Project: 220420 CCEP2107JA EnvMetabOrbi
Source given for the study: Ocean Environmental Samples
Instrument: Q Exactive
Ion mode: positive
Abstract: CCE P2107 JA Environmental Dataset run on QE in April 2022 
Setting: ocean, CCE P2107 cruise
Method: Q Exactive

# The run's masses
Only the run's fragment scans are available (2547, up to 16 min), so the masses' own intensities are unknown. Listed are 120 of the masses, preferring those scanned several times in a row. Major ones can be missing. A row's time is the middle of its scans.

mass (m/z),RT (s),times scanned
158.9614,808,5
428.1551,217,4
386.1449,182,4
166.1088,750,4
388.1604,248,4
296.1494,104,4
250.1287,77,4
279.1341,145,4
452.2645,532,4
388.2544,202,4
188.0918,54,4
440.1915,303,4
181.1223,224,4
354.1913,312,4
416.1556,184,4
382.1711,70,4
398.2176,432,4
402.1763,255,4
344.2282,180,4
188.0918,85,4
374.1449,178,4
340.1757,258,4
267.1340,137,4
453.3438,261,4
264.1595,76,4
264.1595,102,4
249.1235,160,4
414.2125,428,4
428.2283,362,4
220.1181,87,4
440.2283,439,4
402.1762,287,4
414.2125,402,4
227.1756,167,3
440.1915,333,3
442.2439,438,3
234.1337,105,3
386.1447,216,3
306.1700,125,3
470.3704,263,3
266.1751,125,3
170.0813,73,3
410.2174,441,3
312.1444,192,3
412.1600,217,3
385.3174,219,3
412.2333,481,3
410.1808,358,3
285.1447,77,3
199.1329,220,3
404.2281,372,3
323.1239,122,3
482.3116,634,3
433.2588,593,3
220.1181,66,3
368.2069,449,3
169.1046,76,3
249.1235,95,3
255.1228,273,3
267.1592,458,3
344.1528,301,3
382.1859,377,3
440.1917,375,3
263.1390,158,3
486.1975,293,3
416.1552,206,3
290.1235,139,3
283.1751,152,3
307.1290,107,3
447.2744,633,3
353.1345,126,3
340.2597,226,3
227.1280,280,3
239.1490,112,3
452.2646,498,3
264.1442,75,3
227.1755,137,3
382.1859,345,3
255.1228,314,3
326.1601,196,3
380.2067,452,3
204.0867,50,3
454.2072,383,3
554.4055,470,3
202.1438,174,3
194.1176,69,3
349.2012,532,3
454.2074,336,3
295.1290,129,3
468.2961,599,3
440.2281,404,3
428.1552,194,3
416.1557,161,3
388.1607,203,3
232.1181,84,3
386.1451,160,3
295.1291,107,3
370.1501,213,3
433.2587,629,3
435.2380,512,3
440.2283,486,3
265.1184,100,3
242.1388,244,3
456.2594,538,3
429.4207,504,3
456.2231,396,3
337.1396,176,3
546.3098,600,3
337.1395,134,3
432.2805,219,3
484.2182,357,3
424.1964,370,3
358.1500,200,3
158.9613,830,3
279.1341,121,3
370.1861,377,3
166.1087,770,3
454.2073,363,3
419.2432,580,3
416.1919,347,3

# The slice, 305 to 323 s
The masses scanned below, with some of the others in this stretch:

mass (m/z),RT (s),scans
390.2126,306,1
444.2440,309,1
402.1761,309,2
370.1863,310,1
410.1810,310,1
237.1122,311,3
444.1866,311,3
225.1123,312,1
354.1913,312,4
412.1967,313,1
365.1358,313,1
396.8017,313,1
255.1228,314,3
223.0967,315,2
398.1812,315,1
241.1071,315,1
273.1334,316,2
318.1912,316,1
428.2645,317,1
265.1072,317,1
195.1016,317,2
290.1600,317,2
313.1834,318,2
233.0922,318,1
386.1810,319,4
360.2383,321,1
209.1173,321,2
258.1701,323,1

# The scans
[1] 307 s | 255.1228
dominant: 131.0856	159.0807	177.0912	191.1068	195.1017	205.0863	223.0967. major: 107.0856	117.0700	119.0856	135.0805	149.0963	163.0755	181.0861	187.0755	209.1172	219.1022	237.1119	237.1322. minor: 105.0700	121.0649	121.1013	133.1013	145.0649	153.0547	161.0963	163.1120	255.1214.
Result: Ion C13H19O5+, likely [M+H]+ of C13H18O5; structure open.
Fragment ions: 255.1214: precursor; 237.1119: C13H17O4+; 223.0967: C12H15O4+; 219.1022: C13H15O3+; 209.1172: C12H17O3+; 205.0863: C12H13O3+; 195.1017: C11H15O3+; 191.1068: C12H15O2+; 187.0755: C12H11O2+; 181.0861: C10H13O3+; 177.0912: C11H13O2+; 163.1120: C11H15O+; 163.0755: C10H11O2+; 161.0963: C11H13O+; 159.0807: C11H11O+; 153.0547: C8H9O3+; 145.0649: C10H9O+; 135.0805: C9H11O+; 121.1013: C9H13+; 121.0649: C8H9O+; 119.0856: C9H11+; 117.0700: C9H9+; 107.0856: C8H11+; 105.0700: C8H9+

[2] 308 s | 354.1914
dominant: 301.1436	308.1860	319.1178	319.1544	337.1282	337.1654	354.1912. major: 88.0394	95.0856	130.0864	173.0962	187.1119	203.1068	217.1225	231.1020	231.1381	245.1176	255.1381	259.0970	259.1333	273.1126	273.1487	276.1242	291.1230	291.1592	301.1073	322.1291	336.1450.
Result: The ion is C18H28NO6+.
Fragment ions: 354.1912: precursor; 337.1654: C18H25O6+; 319.1544: C18H23O5+; 308.1860: C17H26NO4+; 301.1436: C18H21O4+; 291.1592: C17H23O4+; 291.1230: C16H19O5+; 276.1242: C15H18NO4+; 273.1487: C17H21O3+; 273.1126: C16H17O4+; 259.1333: C16H19O3+; 259.0970: C15H15O4+; 255.1381: C17H19O2+; 245.1176: C15H17O3+; 231.1381: C15H19O2+; 217.1225: C14H17O2+; 203.1068: C13H15O2+; 187.1119: C13H15O+; 173.0962: C12H13O+; 95.0856: C7H11+

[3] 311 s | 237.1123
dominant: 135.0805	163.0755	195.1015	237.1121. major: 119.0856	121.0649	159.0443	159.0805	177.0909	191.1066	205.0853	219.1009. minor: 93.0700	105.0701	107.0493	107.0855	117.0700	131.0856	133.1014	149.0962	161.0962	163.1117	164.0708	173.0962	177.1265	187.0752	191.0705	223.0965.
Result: The ion is C13H17O4+.
Fragment ions: 237.1121: precursor; 223.0965: C12H15O4+; 219.1009: C13H15O3+; 205.0853: C12H13O3+; 195.1015: C11H15O3+; 191.1066: C12H15O2+; 191.0705: C11H11O3+; 187.0752: C12H11O2+; 177.0909: C11H13O2+; 173.0962: C12H13O+; 163.1117: C11H15O+; 163.0755: C10H11O2+; 161.0962: C11H13O+; 159.0805: C11H11O+; 159.0443: C10H7O2+; 135.0805: C9H11O+; 121.0649: C8H9O+; 119.0856: C9H11+; 117.0700: C9H9+; 107.0855: C8H11+; 107.0493: C7H7O+; 105.0701: C8H9+; 93.0700: C7H9+

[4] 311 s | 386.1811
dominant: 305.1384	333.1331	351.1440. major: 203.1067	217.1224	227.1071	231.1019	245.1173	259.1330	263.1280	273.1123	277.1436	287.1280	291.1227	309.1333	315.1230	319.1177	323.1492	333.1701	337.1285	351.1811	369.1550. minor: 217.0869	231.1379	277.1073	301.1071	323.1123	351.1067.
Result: Ion C18H28NO8+, likely [M+NH4]+ of C18H24O8; structure open.
Fragment ions: 369.1550: C18H25O8+; 351.1440: C18H23O7+; 337.1285: C17H21O7+; 333.1331: C18H21O6+; 323.1492: C17H23O6+; 323.1123: C16H19O7+; 319.1177: C17H19O6+; 315.1230: C18H19O5+; 309.1333: C16H21O6+; 305.1384: C17H21O5+; 301.1071: C17H17O5+; 291.1227: C16H19O5+; 287.1280: C17H19O4+; 277.1436: C16H21O4+; 277.1073: C15H17O5+; 273.1123: C16H17O4+; 263.1280: C15H19O4+; 259.1330: C16H19O3+; 245.1173: C15H17O3+; 231.1379: C15H19O2+; 227.1071: C15H15O2+; 217.1224: C14H17O2+; 203.1067: C13H15O2+

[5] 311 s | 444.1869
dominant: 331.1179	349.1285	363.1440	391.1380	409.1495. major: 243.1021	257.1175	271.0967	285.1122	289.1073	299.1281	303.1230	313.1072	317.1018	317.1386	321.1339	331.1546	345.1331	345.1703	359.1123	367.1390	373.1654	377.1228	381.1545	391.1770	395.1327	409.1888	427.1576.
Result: Ion C20H30NO10+, likely [M+NH4]+ of C20H26O10; structure open.
Fragment ions: 409.1495: C20H25O9+; 391.1380: C20H23O8+; 381.1545: C19H25O8+; 377.1228: C19H21O8+; 367.1390: C18H23O8+; 363.1440: C19H23O7+; 359.1123: C19H19O7+; 349.1285: C18H21O7+; 345.1331: C19H21O6+; 331.1546: C19H23O5+; 331.1179: C18H19O6+; 321.1339: C17H21O6+; 317.1386: C18H21O5+; 317.1018: C17H17O6+; 313.1072: C18H17O5+; 303.1230: C17H19O5+; 299.1281: C18H19O4+; 285.1122: C17H17O4+; 243.1021: C15H15O3+

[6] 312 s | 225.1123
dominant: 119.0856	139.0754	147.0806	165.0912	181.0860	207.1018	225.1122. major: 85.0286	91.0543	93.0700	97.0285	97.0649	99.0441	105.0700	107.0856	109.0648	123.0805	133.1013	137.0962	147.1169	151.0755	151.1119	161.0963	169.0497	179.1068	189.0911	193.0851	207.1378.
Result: Ion C12H17O4+, likely [M+H]+ of C12H16O4; structure open.
Fragment ions: 225.1122: precursor; 207.1018: C12H15O3+; 189.0911: C12H13O2+; 181.0860: C10H13O3+; 179.1068: C11H15O2+; 169.0497: C8H9O4+; 165.0912: C10H13O2+; 161.0963: C11H13O+; 151.1119: C10H15O+; 151.0755: C9H11O2+; 147.1169: C11H15+; 147.0806: C10H11O+; 139.0754: C8H11O2+; 137.0962: C9H13O+; 123.0805: C8H11O+; 119.0856: C9H11+; 109.0648: C7H9O+; 107.0856: C8H11+; 105.0700: C8H9+; 99.0441: C5H7O2+; 97.0649: C6H9O+; 97.0285: C5H5O2+; 93.0700: C7H9+; 91.0543: C7H7+; 85.0286: C4H5O2+
Chance of each structure for C12H16O4 [M+H]+: CC12C3CC(=O)OC14CCCC2OC(C3)O4, p=0.05; CC1(C)CC(=O)C2=C(C1)OC1OCC(O)C21, p=0.05; something else, p=0.90

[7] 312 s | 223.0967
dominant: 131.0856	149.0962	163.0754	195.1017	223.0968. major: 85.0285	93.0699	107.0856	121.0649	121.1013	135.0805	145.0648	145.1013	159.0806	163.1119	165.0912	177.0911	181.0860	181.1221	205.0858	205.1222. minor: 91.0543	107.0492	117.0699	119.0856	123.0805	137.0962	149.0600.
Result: The ion is C12H15O4+.
Fragment ions: 223.0968: precursor; 205.0858: C12H13O3+; 195.1017: C11H15O3+; 181.0860: C10H13O3+; 177.0911: C11H13O2+; 165.0912: C10H13O2+; 163.0754: C10H11O2+; 159.0806: C11H11O+; 149.0600: C9H9O2+; 145.0648: C10H9O+; 137.0962: C9H13O+; 135.0805: C9H11O+; 123.0805: C8H11O+; 121.1013: C9H13+; 121.0649: C8H9O+; 119.0856: C9H11+; 117.0699: C9H9+; 107.0856: C8H11+; 107.0492: C7H7O+; 93.0699: C7H9+; 91.0543: C7H7+; 85.0285: C4H5O2+

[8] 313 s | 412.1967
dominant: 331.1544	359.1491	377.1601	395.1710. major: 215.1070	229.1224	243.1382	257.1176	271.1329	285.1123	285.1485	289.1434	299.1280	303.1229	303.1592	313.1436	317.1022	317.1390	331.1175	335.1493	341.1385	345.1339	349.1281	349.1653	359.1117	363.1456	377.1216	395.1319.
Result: Ion C20H30NO8+, likely [M+NH4]+ of C20H26O8; structure open.
Fragment ions: 395.1710: C20H27O8+; 377.1601: C20H25O7+; 359.1491: C20H23O6+; 349.1653: C19H25O6+; 349.1281: C18H21O7+; 345.1339: C19H21O6+; 341.1385: C20H21O5+; 335.1493: C18H23O6+; 331.1544: C19H23O5+; 331.1175: C18H19O6+; 317.1390: C18H21O5+; 317.1022: C17H17O6+; 313.1436: C19H21O4+; 303.1592: C18H23O4+; 303.1229: C17H19O5+; 299.1280: C18H19O4+; 289.1434: C17H21O4+; 285.1485: C18H21O3+; 285.1123: C17H17O4+; 271.1329: C17H19O3+; 243.1382: C16H19O2+; 229.1224: C15H17O2+; 215.1070: C14H15O2+

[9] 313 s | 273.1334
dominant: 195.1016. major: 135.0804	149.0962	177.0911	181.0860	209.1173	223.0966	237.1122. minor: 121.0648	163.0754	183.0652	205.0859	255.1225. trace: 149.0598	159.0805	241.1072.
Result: Ion C13H21O6+, likely [M+H]+ of C13H20O6; structure open.
Fragment ions: 255.1225: C13H19O5+; 237.1122: C13H17O4+; 223.0966: C12H15O4+; 209.1173: C12H17O3+; 205.0859: C12H13O3+; 195.1016: C11H15O3+; 183.0652: C9H11O4+; 181.0860: C10H13O3+; 177.0911: C11H13O2+; 163.0754: C10H11O2+; 135.0804: C9H11O+; 121.0648: C8H9O+

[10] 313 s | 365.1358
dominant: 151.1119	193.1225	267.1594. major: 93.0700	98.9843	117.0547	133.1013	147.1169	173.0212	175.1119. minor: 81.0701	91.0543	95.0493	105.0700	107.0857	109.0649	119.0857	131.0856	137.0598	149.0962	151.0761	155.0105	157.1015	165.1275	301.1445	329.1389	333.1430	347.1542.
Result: Losses from the precursor: H3PO4 to 267.1594. Small ions: 165.1275 C11H17O+, 151.1119 C10H15O+, 147.1169 C11H15+, 137.0598 C8H9O2+, 119.0857 C9H11+, 117.0547 C5H9O3+, 109.0649 C7H9O+, 107.0857 C8H11+, 105.0700 C8H9+, 95.0493 C6H7O+, 93.0700 C7H9+, 91.0543 C7H7+, 81.0701 C6H9+. Tentative formulas, best first: C15H26O8P+, score 0.40.

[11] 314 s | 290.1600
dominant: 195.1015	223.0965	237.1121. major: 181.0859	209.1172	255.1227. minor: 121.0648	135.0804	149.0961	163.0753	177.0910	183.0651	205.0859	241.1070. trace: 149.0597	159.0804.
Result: Elutes with scan 9, and the two masses fit one molecule, C13H20O6, as [M+H]+ there and [M+NH4]+ here. So this ion is probably C13H24NO6+.
Fragment ions: 255.1227: C13H19O5+; 241.1070: C12H17O5+; 237.1121: C13H17O4+; 223.0965: C12H15O4+; 209.1172: C12H17O3+; 205.0859: C12H13O3+; 195.1015: C11H15O3+; 181.0859: C10H13O3+; 177.0910: C11H13O2+; 163.0753: C10H11O2+; 135.0804: C9H11O+; 121.0648: C8H9O+

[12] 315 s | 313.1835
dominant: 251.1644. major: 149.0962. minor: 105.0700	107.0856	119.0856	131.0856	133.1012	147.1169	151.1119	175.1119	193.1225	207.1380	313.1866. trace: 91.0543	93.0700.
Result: Precursor ion composition C17H29O3S+; no structure assigned.
Fragment ions: 313.1866: precursor; 251.1644: C15H23O3+; 207.1380: C13H19O2+; 193.1225: C12H17O2+; 175.1119: C12H15O+; 151.1119: C10H15O+; 147.1169: C11H15+; 119.0856: C9H11+; 107.0856: C8H11+; 105.0700: C8H9+

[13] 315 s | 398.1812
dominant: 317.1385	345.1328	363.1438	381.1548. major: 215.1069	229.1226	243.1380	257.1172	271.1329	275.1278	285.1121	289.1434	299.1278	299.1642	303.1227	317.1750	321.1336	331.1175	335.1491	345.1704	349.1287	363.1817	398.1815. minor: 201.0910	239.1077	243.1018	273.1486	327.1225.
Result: Ion C19H28NO8+, likely [M+NH4]+ of C19H24O8; structure open.
Fragment ions: 398.1815: precursor; 381.1548: C19H25O8+; 363.1438: C19H23O7+; 349.1287: C18H21O7+; 345.1328: C19H21O6+; 335.1491: C18H23O6+; 331.1175: C18H19O6+; 327.1225: C19H19O5+; 321.1336: C17H21O6+; 317.1385: C18H21O5+; 303.1227: C17H19O5+; 299.1278: C18H19O4+; 289.1434: C17H21O4+; 285.1121: C17H17O4+; 275.1278: C16H19O4+; 273.1486: C17H21O3+; 271.1329: C17H19O3+; 257.1172: C16H17O3+; 243.1380: C16H19O2+; 239.1077: C16H15O2+; 229.1226: C15H17O2+; 215.1069: C14H15O2+; 201.0910: C13H13O2+

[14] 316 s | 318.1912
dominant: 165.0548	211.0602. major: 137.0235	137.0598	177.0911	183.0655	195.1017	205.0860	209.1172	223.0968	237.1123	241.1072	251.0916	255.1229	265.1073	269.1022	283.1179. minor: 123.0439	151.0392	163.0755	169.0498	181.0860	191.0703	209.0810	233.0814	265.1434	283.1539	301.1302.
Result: Ion C15H28NO6+, likely [M+NH4]+ of C15H24O6; structure open. A better scan would help confirm this.
Fragment ions: 283.1539: C15H23O5+; 265.1434: C15H21O4+; 255.1229: C13H19O5+; 241.1072: C12H17O5+; 237.1123: C13H17O4+; 223.0968: C12H15O4+; 209.1172: C12H17O3+; 205.0860: C12H13O3+; 169.0498: C8H9O4+; 165.0548: C9H9O3+; 163.0755: C10H11O2+; 151.0392: C8H7O3+; 137.0598: C8H9O2+; 137.0235: C7H5O3+; 123.0439: C7H7O2+

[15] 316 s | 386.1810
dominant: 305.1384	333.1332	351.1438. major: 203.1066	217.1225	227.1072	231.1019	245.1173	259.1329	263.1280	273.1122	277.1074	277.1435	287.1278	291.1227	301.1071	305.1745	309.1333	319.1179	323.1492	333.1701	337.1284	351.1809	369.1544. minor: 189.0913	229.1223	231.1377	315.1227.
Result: Ion C18H28NO8+, likely [M+NH4]+ of C18H24O8; structure open.
Fragment ions: 369.1544: C18H25O8+; 351.1438: C18H23O7+; 337.1284: C17H21O7+; 333.1332: C18H21O6+; 323.1492: C17H23O6+; 319.1179: C17H19O6+; 315.1227: C18H19O5+; 309.1333: C16H21O6+; 305.1384: C17H21O5+; 301.1071: C17H17O5+; 291.1227: C16H19O5+; 287.1278: C17H19O4+; 277.1435: C16H21O4+; 277.1074: C15H17O5+; 273.1122: C16H17O4+; 263.1280: C15H19O4+; 259.1329: C16H19O3+; 245.1173: C15H17O3+; 231.1377: C15H19O2+; 229.1223: C15H17O2+; 227.1072: C15H15O2+; 217.1225: C14H17O2+; 203.1066: C13H15O2+; 189.0913: C12H13O2+

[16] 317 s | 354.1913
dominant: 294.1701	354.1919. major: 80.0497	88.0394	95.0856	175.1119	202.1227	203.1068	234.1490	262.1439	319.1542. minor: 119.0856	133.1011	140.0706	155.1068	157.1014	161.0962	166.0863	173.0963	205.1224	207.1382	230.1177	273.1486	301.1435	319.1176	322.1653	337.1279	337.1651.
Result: The ion is C18H28NO6+.
Fragment ions: 354.1919: precursor; 337.1651: C18H25O6+; 322.1653: C17H24NO5+; 319.1542: C18H23O5+; 301.1435: C18H21O4+; 294.1701: C16H24NO4+; 273.1486: C17H21O3+; 262.1439: C15H20NO3+; 234.1490: C14H20NO2+; 207.1382: C13H19O2+; 205.1224: C13H17O2+; 203.1068: C13H15O2+; 202.1227: C13H16NO+; 175.1119: C12H15O+; 173.0963: C12H13O+; 166.0863: C9H12NO2+; 161.0962: C11H13O+; 157.1014: C12H13+; 155.1068: C9H15O2+; 140.0706: C7H10NO2+; 119.0856: C9H11+; 95.0856: C7H11+; 88.0394: C3H6NO2+; 80.0497: C5H6N+

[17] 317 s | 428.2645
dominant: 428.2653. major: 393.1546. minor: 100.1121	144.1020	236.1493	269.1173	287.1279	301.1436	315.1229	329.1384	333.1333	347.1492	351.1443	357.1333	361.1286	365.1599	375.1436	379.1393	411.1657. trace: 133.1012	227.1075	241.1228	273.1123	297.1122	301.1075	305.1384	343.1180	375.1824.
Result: Best ion formula, uncertain: C22H38NO7+. The call may need more than this one scan.

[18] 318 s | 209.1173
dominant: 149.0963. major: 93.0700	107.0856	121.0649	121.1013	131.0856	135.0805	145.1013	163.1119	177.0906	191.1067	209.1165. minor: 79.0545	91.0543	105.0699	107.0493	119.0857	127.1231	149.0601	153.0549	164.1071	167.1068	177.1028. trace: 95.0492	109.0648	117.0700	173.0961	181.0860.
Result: The ion is C12H17O3+.
Fragment ions: 209.1165: precursor; 191.1067: C12H15O2+; 177.0906: C11H13O2+; 167.1068: C10H15O2+; 163.1119: C11H15O+; 153.0549: C8H9O3+; 149.0601: C9H9O2+; 135.0805: C9H11O+; 121.1013: C9H13+; 121.0649: C8H9O+; 119.0857: C9H11+; 107.0856: C8H11+; 107.0493: C7H7O+; 105.0699: C8H9+; 93.0700: C7H9+; 91.0543: C7H7+; 79.0545: C6H7+

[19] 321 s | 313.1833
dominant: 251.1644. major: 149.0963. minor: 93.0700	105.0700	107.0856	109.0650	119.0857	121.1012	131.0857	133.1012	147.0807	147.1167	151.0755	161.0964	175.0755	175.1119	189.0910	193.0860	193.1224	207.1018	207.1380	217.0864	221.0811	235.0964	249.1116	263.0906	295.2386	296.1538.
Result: Tentative formulas, best first: C17H29O3S+, score 0.66. If C17H29O3S+: fragment formulas: 251.1644 C15H23O3+, 207.1380 C13H19O2+, 207.1018 C12H15O3+, 193.1224 C12H17O2+, 193.0860 C11H13O3+, 175.1119 C12H15O+, 161.0964 C11H13O+, 151.0755 C9H11O2+, 147.1167 C11H15+, 147.0807 C10H11O+, 121.1012 C9H13+, 119.0857 C9H11+, 109.0650 C7H9O+, 107.0856 C8H11+, 105.0700 C8H9+, 93.0700 C7H9+.

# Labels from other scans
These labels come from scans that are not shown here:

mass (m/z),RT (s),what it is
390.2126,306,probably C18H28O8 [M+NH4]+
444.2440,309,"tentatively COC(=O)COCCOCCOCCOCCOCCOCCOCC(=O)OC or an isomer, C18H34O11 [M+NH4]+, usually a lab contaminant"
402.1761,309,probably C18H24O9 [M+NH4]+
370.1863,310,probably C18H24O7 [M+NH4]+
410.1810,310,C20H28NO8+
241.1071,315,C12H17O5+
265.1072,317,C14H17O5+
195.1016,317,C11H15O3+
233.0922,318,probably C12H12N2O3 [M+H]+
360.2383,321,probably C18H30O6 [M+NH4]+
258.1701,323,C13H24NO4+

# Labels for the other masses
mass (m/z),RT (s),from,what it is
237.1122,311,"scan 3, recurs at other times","C13H17O4+ (perhaps background, or a peak's tail)"
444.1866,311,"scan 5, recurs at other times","probably C20H26O10 [M+NH4]+ (perhaps background, or a peak's tail)"
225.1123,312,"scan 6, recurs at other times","probably C12H16O4 [M+H]+ (perhaps background, or a peak's tail)"
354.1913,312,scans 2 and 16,C18H28NO6+
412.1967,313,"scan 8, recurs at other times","probably C20H26O8 [M+NH4]+ (perhaps background, or a peak's tail)"
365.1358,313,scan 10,unassigned
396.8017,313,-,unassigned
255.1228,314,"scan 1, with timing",probably [M+H-H2O]+ of the molecule that gives 273.1334 (C13H20O6)
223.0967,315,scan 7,C12H15O4+
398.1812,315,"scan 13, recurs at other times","probably C19H24O8 [M+NH4]+ (perhaps background, or a peak's tail)"
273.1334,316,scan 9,probably C13H20O6 [M+H]+
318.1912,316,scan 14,probably C15H24O6 [M+NH4]+
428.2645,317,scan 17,tentatively C22H38NO7+
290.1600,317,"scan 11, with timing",probably [M+NH4]+ of the molecule that gives 273.1334 (C13H20O6)
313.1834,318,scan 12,C17H29O3S+
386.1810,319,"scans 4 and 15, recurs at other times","probably C18H24O8 [M+NH4]+ (perhaps background, or a peak's tail)"
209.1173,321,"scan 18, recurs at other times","C12H17O3+ (perhaps background, or a peak's tail)"

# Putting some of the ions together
- At 316 s, 3 masses probably come from one molecule, C13H20O6: 273.1334 [M+H]+, 290.1600 [M+NH4]+ and 255.1228 [M+H-H2O]+.